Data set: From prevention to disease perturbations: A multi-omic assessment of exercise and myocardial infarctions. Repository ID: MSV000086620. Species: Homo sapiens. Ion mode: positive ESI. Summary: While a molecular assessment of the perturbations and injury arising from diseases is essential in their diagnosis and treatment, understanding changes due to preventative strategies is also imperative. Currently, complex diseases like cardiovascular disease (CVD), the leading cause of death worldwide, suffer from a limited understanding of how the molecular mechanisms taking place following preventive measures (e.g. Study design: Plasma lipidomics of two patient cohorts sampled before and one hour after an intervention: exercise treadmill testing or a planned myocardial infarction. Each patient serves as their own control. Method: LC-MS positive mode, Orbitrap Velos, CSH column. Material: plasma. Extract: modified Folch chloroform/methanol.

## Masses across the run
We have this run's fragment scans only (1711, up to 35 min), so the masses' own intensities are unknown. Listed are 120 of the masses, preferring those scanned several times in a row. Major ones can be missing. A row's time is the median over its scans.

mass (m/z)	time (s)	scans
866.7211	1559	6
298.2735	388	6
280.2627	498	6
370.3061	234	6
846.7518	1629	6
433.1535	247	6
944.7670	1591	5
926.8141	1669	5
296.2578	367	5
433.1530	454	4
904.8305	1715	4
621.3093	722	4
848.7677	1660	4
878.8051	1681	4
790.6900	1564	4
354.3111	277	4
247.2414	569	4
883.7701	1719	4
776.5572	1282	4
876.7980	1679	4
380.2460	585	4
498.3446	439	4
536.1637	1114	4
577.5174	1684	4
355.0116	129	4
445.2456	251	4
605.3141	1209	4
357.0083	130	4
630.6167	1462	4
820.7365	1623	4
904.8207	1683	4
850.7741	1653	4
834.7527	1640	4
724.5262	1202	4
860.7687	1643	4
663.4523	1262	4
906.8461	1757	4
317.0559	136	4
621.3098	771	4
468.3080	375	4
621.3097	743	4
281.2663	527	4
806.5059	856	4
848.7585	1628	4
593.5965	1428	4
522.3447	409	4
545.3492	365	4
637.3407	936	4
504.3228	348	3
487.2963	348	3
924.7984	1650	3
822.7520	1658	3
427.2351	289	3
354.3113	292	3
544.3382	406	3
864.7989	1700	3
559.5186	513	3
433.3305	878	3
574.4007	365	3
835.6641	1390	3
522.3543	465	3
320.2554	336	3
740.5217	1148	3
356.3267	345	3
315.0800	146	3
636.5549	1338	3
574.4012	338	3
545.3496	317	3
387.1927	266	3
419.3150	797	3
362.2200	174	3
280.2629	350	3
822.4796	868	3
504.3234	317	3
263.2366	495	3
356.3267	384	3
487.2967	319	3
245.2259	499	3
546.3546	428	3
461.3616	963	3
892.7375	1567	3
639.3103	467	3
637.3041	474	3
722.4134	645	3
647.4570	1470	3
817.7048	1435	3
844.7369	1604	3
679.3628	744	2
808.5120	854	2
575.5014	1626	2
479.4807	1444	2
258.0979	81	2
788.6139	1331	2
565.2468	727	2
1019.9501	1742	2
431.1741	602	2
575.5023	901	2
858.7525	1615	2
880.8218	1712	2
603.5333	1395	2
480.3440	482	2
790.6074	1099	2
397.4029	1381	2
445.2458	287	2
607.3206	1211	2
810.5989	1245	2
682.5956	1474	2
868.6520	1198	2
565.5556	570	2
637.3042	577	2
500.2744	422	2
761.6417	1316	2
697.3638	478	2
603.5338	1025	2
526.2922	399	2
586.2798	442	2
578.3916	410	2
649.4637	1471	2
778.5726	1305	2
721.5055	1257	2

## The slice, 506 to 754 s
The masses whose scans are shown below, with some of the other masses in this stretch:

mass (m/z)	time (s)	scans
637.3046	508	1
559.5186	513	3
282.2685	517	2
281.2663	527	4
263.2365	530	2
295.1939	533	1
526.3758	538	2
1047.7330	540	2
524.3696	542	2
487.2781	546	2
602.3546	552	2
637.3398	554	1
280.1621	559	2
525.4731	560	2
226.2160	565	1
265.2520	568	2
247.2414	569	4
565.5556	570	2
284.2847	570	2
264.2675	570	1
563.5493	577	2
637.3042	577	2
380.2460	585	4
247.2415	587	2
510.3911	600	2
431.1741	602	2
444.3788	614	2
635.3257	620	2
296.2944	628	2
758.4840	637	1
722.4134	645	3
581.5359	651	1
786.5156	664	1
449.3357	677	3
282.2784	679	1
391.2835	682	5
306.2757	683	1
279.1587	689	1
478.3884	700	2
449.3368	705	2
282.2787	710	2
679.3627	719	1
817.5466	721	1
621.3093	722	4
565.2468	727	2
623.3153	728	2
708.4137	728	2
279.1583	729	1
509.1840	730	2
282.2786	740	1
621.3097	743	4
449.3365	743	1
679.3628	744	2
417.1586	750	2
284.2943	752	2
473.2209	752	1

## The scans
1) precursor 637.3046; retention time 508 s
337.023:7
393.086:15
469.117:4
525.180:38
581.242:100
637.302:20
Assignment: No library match. Candidate ion formulas, none certain: C29H49O15+ 0.86. Top candidate: [M+H]+ of C29H48O15. Assuming C29H49O15+: fragment formulas: 581.242 C25H41O15+, 525.180 C21H33O15+, 469.117 C17H25O15+, 393.086 C11H21O15+. Precursor loses C4H8 to 581.242.

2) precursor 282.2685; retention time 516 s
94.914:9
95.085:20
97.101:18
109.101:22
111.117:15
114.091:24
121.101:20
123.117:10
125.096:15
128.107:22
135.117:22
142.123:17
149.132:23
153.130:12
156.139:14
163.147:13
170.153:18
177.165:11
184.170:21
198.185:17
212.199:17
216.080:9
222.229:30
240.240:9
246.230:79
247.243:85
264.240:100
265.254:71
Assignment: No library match. No confident formula.

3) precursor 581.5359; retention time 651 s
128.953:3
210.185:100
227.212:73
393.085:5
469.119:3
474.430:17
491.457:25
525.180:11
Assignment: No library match. Candidate ion formulas, none certain: C34H69N4O3+ 0.20.

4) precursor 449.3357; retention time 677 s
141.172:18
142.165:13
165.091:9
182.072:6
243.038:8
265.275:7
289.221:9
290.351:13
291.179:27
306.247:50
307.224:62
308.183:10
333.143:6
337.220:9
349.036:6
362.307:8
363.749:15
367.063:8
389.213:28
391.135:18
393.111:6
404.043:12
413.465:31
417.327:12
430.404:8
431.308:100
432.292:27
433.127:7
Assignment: Tentative composition C26H45N2O4+. A better scan would help confirm this.

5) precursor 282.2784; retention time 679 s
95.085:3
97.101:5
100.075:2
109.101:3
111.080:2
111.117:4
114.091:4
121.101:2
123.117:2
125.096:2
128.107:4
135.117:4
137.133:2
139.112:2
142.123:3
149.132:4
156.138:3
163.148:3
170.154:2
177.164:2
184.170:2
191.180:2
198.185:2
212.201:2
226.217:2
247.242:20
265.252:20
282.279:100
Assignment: Tentatively the lipid FA 18:1 amide (C18H35NO, [M+H]+). Estimated probability 0.55.
Peak formulas, by exact mass: 95.085 C7H11+ (loss of C11H25NO); 97.101 C7H13+ (loss of C11H23NO); 100.075 C5H10NO+ (loss of C13H26); 109.101 C8H13+ (loss of C10H23NO); 111.080 C7H11O+ (loss of C11H25N); 111.117 C8H15+ (loss of C10H21NO); 114.091 C6H12NO+ (loss of C12H24); 121.101 C9H13+; 123.117 C9H15+ (loss of C9H21NO); 125.096 C8H13O+ (loss of C10H23N); 128.107 C7H14NO+ (loss of C11H22); 135.117 C10H15+; 137.133 C10H17+ (loss of C8H19NO); 139.112 C9H15O+ (loss of C9H21N); 142.123 C8H16NO+ (loss of C10H20); 149.132 C11H17+; 156.138 C9H18NO+ (loss of C9H18); 170.154 C10H20NO+ (loss of C8H16); 184.170 C11H22NO+ (loss of C7H14); 198.185 C12H24NO+ (loss of C6H12); 212.201 C13H26NO+ (loss of C5H10); 226.217 C14H28NO+ (loss of C4H8); 247.242 C18H31+ (loss of H2O + NH3); 265.252 C18H33O+ (loss of NH3); 282.279 precursor

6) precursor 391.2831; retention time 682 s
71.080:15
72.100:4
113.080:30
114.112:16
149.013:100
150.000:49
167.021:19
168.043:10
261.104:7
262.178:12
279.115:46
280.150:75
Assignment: Tentative composition C24H39O4+. A better scan would help confirm this. Some main peaks are unassigned, so the spectrum may be mixed.

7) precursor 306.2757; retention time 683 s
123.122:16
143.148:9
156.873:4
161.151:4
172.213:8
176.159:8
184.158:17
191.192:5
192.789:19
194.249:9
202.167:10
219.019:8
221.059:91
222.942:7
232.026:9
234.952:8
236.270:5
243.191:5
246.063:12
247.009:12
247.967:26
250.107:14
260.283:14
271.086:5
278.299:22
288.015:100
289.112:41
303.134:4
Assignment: Tentative composition C18H37NNaO+. This ion alone may not settle the call.

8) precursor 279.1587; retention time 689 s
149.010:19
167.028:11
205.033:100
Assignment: Tentative composition C16H23O4+. A better scan would help confirm this. Some main peaks are unassigned, so the spectrum may be mixed.

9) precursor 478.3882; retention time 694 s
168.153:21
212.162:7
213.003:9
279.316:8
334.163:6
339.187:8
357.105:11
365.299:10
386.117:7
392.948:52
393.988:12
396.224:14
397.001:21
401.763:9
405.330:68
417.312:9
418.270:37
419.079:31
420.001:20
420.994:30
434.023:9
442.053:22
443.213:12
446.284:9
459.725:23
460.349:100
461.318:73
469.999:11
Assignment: Tentative composition C29H52NO4+. Some main peaks are unassigned, so the spectrum may be mixed.

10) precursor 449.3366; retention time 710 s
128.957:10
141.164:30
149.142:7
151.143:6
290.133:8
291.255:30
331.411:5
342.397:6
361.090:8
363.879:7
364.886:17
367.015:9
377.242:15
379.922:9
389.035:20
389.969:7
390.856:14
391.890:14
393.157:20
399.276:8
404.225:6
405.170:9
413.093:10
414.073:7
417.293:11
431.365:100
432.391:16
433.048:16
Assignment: Tentative composition C26H45N2O4+. A better scan would help confirm this. Some main peaks are unassigned, so the spectrum may be mixed.

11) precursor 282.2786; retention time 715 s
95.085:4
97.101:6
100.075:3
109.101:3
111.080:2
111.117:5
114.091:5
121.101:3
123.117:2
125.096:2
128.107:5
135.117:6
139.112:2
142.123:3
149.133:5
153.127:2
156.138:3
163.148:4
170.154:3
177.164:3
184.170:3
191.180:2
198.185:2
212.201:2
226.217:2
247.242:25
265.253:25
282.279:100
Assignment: Tentatively the lipid FA 18:1 amide (C18H35NO, [M+H]+). Estimated probability 0.61.
Peak formulas, by exact mass: 95.085 C7H11+ (loss of C11H25NO); 97.101 C7H13+ (loss of C11H23NO); 100.075 C5H10NO+ (loss of C13H26); 109.101 C8H13+ (loss of C10H23NO); 111.080 C7H11O+ (loss of C11H25N); 111.117 C8H15+ (loss of C10H21NO); 114.091 C6H12NO+ (loss of C12H24); 121.101 C9H13+; 123.117 C9H15+ (loss of C9H21NO); 125.096 C8H13O+ (loss of C10H23N); 128.107 C7H14NO+ (loss of C11H22); 135.117 C10H15+; 139.112 C9H15O+ (loss of C9H21N); 142.123 C8H16NO+ (loss of C10H20); 149.133 C11H17+; 153.127 C10H17O+ (loss of C8H19N); 156.138 C9H18NO+ (loss of C9H18); 170.154 C10H20NO+ (loss of C8H16); 184.170 C11H22NO+ (loss of C7H14); 198.185 C12H24NO+ (loss of C6H12); 212.201 C13H26NO+ (loss of C5H10); 226.217 C14H28NO+ (loss of C4H8); 247.242 C18H31+ (loss of H2O + NH3); 265.253 C18H33O+ (loss of NH3); 282.279 precursor

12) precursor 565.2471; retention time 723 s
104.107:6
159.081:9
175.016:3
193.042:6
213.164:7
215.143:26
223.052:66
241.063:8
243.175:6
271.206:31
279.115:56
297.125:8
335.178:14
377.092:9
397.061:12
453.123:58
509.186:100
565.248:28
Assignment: Tentative composition C29H43O7P2+. Estimated probability 0.58.
Peak formulas, by exact mass: 159.081 C11H11O+; 213.164 C16H21+; 215.143 C15H19O+; 223.052 C11H12O3P+; 241.063 C11H14O4P+; 243.175 C17H23O+; 271.206 C19H27O+; 279.115 C15H20O3P+; 297.125 C15H22O4P+; 335.178 C19H28O3P+; 377.092 C15H23O7P2+ (loss of C14H20); 397.061 C17H19O7P2+ (loss of C12H24); 453.123 C21H27O7P2+ (loss of C8H16); 509.186 C25H35O7P2+ (loss of C4H8); 565.248 precursor

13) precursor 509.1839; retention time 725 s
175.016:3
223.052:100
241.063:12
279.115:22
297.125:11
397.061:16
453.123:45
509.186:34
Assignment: Likely metal adduct ion. Estimated probability 0.66.

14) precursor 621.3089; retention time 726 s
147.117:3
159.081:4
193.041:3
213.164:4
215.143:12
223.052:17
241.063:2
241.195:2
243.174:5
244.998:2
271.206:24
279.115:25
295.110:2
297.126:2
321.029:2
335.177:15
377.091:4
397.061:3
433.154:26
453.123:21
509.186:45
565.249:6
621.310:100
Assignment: C33H51O7P2+; most likely C33H50O7P2 as [M+H]+. No structure assigned. Estimated probability 0.96. Class: Benzene and substituted derivatives.
Peak formulas, by exact mass: 147.117 C11H15+; 159.081 C11H11O+; 213.164 C16H21+; 215.143 C15H19O+; 223.052 C11H12O3P+; 241.063 C11H14O4P+; 241.195 C18H25+; 243.174 C17H23O+; 244.998 C5H11O7P2+; 271.206 C19H27O+; 279.115 C15H20O3P+; 295.110 C15H20O4P+; 297.126 C15H22O4P+; 321.029 C11H15O7P2+; 335.177 C19H28O3P+; 377.091 C15H23O7P2+; 397.061 C17H19O7P2+; 433.154 C19H31O7P2+ (loss of C14H20); 453.123 C21H27O7P2+ (loss of C12H24); 509.186 C25H35O7P2+ (loss of C8H16); 565.249 C29H43O7P2+ (loss of C4H8); 621.310 precursor

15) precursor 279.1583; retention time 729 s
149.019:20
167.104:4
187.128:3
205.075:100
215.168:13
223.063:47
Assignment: The ion is C16H23O4+. A better scan would help confirm this. Some main peaks are unassigned, so the spectrum may be mixed.

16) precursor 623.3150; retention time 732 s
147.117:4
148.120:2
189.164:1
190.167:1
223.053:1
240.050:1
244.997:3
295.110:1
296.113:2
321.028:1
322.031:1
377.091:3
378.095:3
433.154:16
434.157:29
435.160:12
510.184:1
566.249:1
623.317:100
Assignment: Tentative composition C33H51O7P2+. The selected precursor is its M+2 isotope peak.

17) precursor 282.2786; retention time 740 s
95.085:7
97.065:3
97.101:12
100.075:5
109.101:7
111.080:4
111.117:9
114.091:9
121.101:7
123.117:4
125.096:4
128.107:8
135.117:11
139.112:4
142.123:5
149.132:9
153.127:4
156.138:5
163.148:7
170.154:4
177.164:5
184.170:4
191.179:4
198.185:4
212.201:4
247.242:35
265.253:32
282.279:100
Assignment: Tentatively the lipid FA 18:1 amide (C18H35NO, [M+H]+). Estimated probability 0.61.
Peak formulas, by exact mass: 95.085 C7H11+ (loss of C11H25NO); 97.065 C6H9O+ (loss of C12H27N); 97.101 C7H13+ (loss of C11H23NO); 100.075 C5H10NO+ (loss of C13H26); 109.101 C8H13+ (loss of C10H23NO); 111.080 C7H11O+ (loss of C11H25N); 111.117 C8H15+ (loss of C10H21NO); 114.091 C6H12NO+ (loss of C12H24); 121.101 C9H13+; 123.117 C9H15+ (loss of C9H21NO); 125.096 C8H13O+ (loss of C10H23N); 128.107 C7H14NO+ (loss of C11H22); 135.117 C10H15+; 139.112 C9H15O+ (loss of C9H21N); 142.123 C8H16NO+ (loss of C10H20); 149.132 C11H17+; 153.127 C10H17O+ (loss of C8H19N); 156.138 C9H18NO+ (loss of C9H18); 170.154 C10H20NO+ (loss of C8H16); 184.170 C11H22NO+ (loss of C7H14); 198.185 C12H24NO+ (loss of C6H12); 212.201 C13H26NO+ (loss of C5H10); 247.242 C18H31+ (loss of H2O + NH3); 265.253 C18H33O+ (loss of NH3); 282.279 precursor

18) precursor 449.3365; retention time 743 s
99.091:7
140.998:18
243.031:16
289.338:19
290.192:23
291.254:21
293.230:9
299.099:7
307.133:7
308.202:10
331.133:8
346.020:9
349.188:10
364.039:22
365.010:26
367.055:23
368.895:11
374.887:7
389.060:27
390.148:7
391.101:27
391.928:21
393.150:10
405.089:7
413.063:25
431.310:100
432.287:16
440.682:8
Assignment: Tentative composition C26H45N2O4+. A better scan would help confirm this. Some main peaks are unassigned, so the spectrum may be mixed.

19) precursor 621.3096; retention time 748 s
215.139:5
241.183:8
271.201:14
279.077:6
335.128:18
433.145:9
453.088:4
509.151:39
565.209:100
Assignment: The ion is C33H51O7P2+. A better scan would help confirm this. Some main peaks are unassigned, so the spectrum may be mixed.

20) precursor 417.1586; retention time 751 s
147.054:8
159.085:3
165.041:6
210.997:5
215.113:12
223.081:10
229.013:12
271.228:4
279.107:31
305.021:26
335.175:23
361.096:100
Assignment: Tentatively CC(C)(C)c1ccc(OP2OCC3(COP(O)OC3)CO2)c(C(C)(C)C)c1 (C19H30O6P2, [M+H]+). A better scan would help confirm this. Estimated probability 0.53.
Candidates for C19H30O6P2 [M+H]+, with the chance of each: CC(C)(C)c1ccc(OP2OCC3(COP(O)OC3)CO2)c(C(C)(C)C)c1: 0.53; not listed: 0.47
Peak formulas, by exact mass: 361.096 C15H23O6P2+ (loss of C4H8)

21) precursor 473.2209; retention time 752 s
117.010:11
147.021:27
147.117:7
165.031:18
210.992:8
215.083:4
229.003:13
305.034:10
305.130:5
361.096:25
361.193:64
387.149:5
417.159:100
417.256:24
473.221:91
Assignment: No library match. No confident formula. Precursor loses C4H8 to 417.159. Small ions: 147.117 C11H15+.

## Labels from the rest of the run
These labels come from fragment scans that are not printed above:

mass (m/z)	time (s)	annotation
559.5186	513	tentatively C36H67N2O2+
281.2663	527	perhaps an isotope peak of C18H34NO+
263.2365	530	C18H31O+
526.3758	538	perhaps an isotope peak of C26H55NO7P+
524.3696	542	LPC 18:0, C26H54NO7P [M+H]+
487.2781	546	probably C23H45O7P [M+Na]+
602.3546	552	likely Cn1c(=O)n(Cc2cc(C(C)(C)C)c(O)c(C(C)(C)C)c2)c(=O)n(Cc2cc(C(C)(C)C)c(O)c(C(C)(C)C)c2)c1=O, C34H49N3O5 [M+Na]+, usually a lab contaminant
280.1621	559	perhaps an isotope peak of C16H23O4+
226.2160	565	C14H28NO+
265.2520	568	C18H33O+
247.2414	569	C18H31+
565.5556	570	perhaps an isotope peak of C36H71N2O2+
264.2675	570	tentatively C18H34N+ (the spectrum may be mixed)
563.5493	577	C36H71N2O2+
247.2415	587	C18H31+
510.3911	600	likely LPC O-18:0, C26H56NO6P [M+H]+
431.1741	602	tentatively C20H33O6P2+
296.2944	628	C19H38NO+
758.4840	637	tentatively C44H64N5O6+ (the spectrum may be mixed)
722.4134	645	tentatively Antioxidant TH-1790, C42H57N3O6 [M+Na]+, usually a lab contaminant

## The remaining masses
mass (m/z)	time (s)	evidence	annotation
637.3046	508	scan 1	not assigned
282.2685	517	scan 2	not assigned
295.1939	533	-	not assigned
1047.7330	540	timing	probably [2M+H]+ of the molecule that gives 524.3696 (LPC 18:0)
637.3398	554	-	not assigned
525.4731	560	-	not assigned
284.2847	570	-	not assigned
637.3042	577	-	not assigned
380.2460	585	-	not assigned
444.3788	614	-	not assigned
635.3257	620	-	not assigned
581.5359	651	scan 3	not assigned
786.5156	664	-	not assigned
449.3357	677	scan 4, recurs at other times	tentatively C26H45N2O4+ (perhaps background, or a peak's tail)
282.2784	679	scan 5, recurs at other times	tentatively FA 18:1 amide, C18H35NO [M+H]+, usually a lab contaminant (perhaps background, or a peak's tail)
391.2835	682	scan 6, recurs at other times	tentatively C24H39O4+ (the spectrum may be mixed) (perhaps background, or a peak's tail)
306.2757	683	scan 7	tentatively C18H37NNaO+
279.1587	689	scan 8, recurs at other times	tentatively C16H23O4+ (the spectrum may be mixed) (perhaps background, or a peak's tail)
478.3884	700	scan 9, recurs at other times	tentatively C29H52NO4+ (the spectrum may be mixed) (perhaps background, or a peak's tail)
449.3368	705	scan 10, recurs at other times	tentatively C26H45N2O4+ (the spectrum may be mixed) (perhaps background, or a peak's tail)
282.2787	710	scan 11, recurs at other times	tentatively FA 18:1 amide, C18H35NO [M+H]+, usually a lab contaminant (perhaps background, or a peak's tail)
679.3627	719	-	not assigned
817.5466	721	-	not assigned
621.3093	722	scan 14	probably C33H50O7P2 [M+H]+
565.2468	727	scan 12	tentatively C29H43O7P2+
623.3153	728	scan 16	perhaps an isotope peak of C33H51O7P2+
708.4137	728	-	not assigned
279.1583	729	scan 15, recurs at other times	probably C16H23O4+ (the spectrum may be mixed) (perhaps background, or a peak's tail)
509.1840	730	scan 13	probably a metal adduct ion
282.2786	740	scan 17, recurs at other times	tentatively FA 18:1 amide, C18H35NO [M+H]+, usually a lab contaminant (perhaps background, or a peak's tail)
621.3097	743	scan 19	probably C33H51O7P2+ (the spectrum may be mixed)
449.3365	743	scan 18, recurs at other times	tentatively C26H45N2O4+ (the spectrum may be mixed) (perhaps background, or a peak's tail)
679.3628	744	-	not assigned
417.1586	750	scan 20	tentatively CC(C)(C)c1ccc(OP2OCC3(COP(O)OC3)CO2)c(C(C)(C)C)c1, C19H30O6P2 [M+H]+, usually a lab contaminant
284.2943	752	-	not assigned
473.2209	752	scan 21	not assigned

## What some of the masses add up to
- At 542 s, 2 masses probably come from one molecule, LPC 18:0 (C26H54NO7P): 524.3696 [M+H]+ and 1047.7330 [2M+H]+.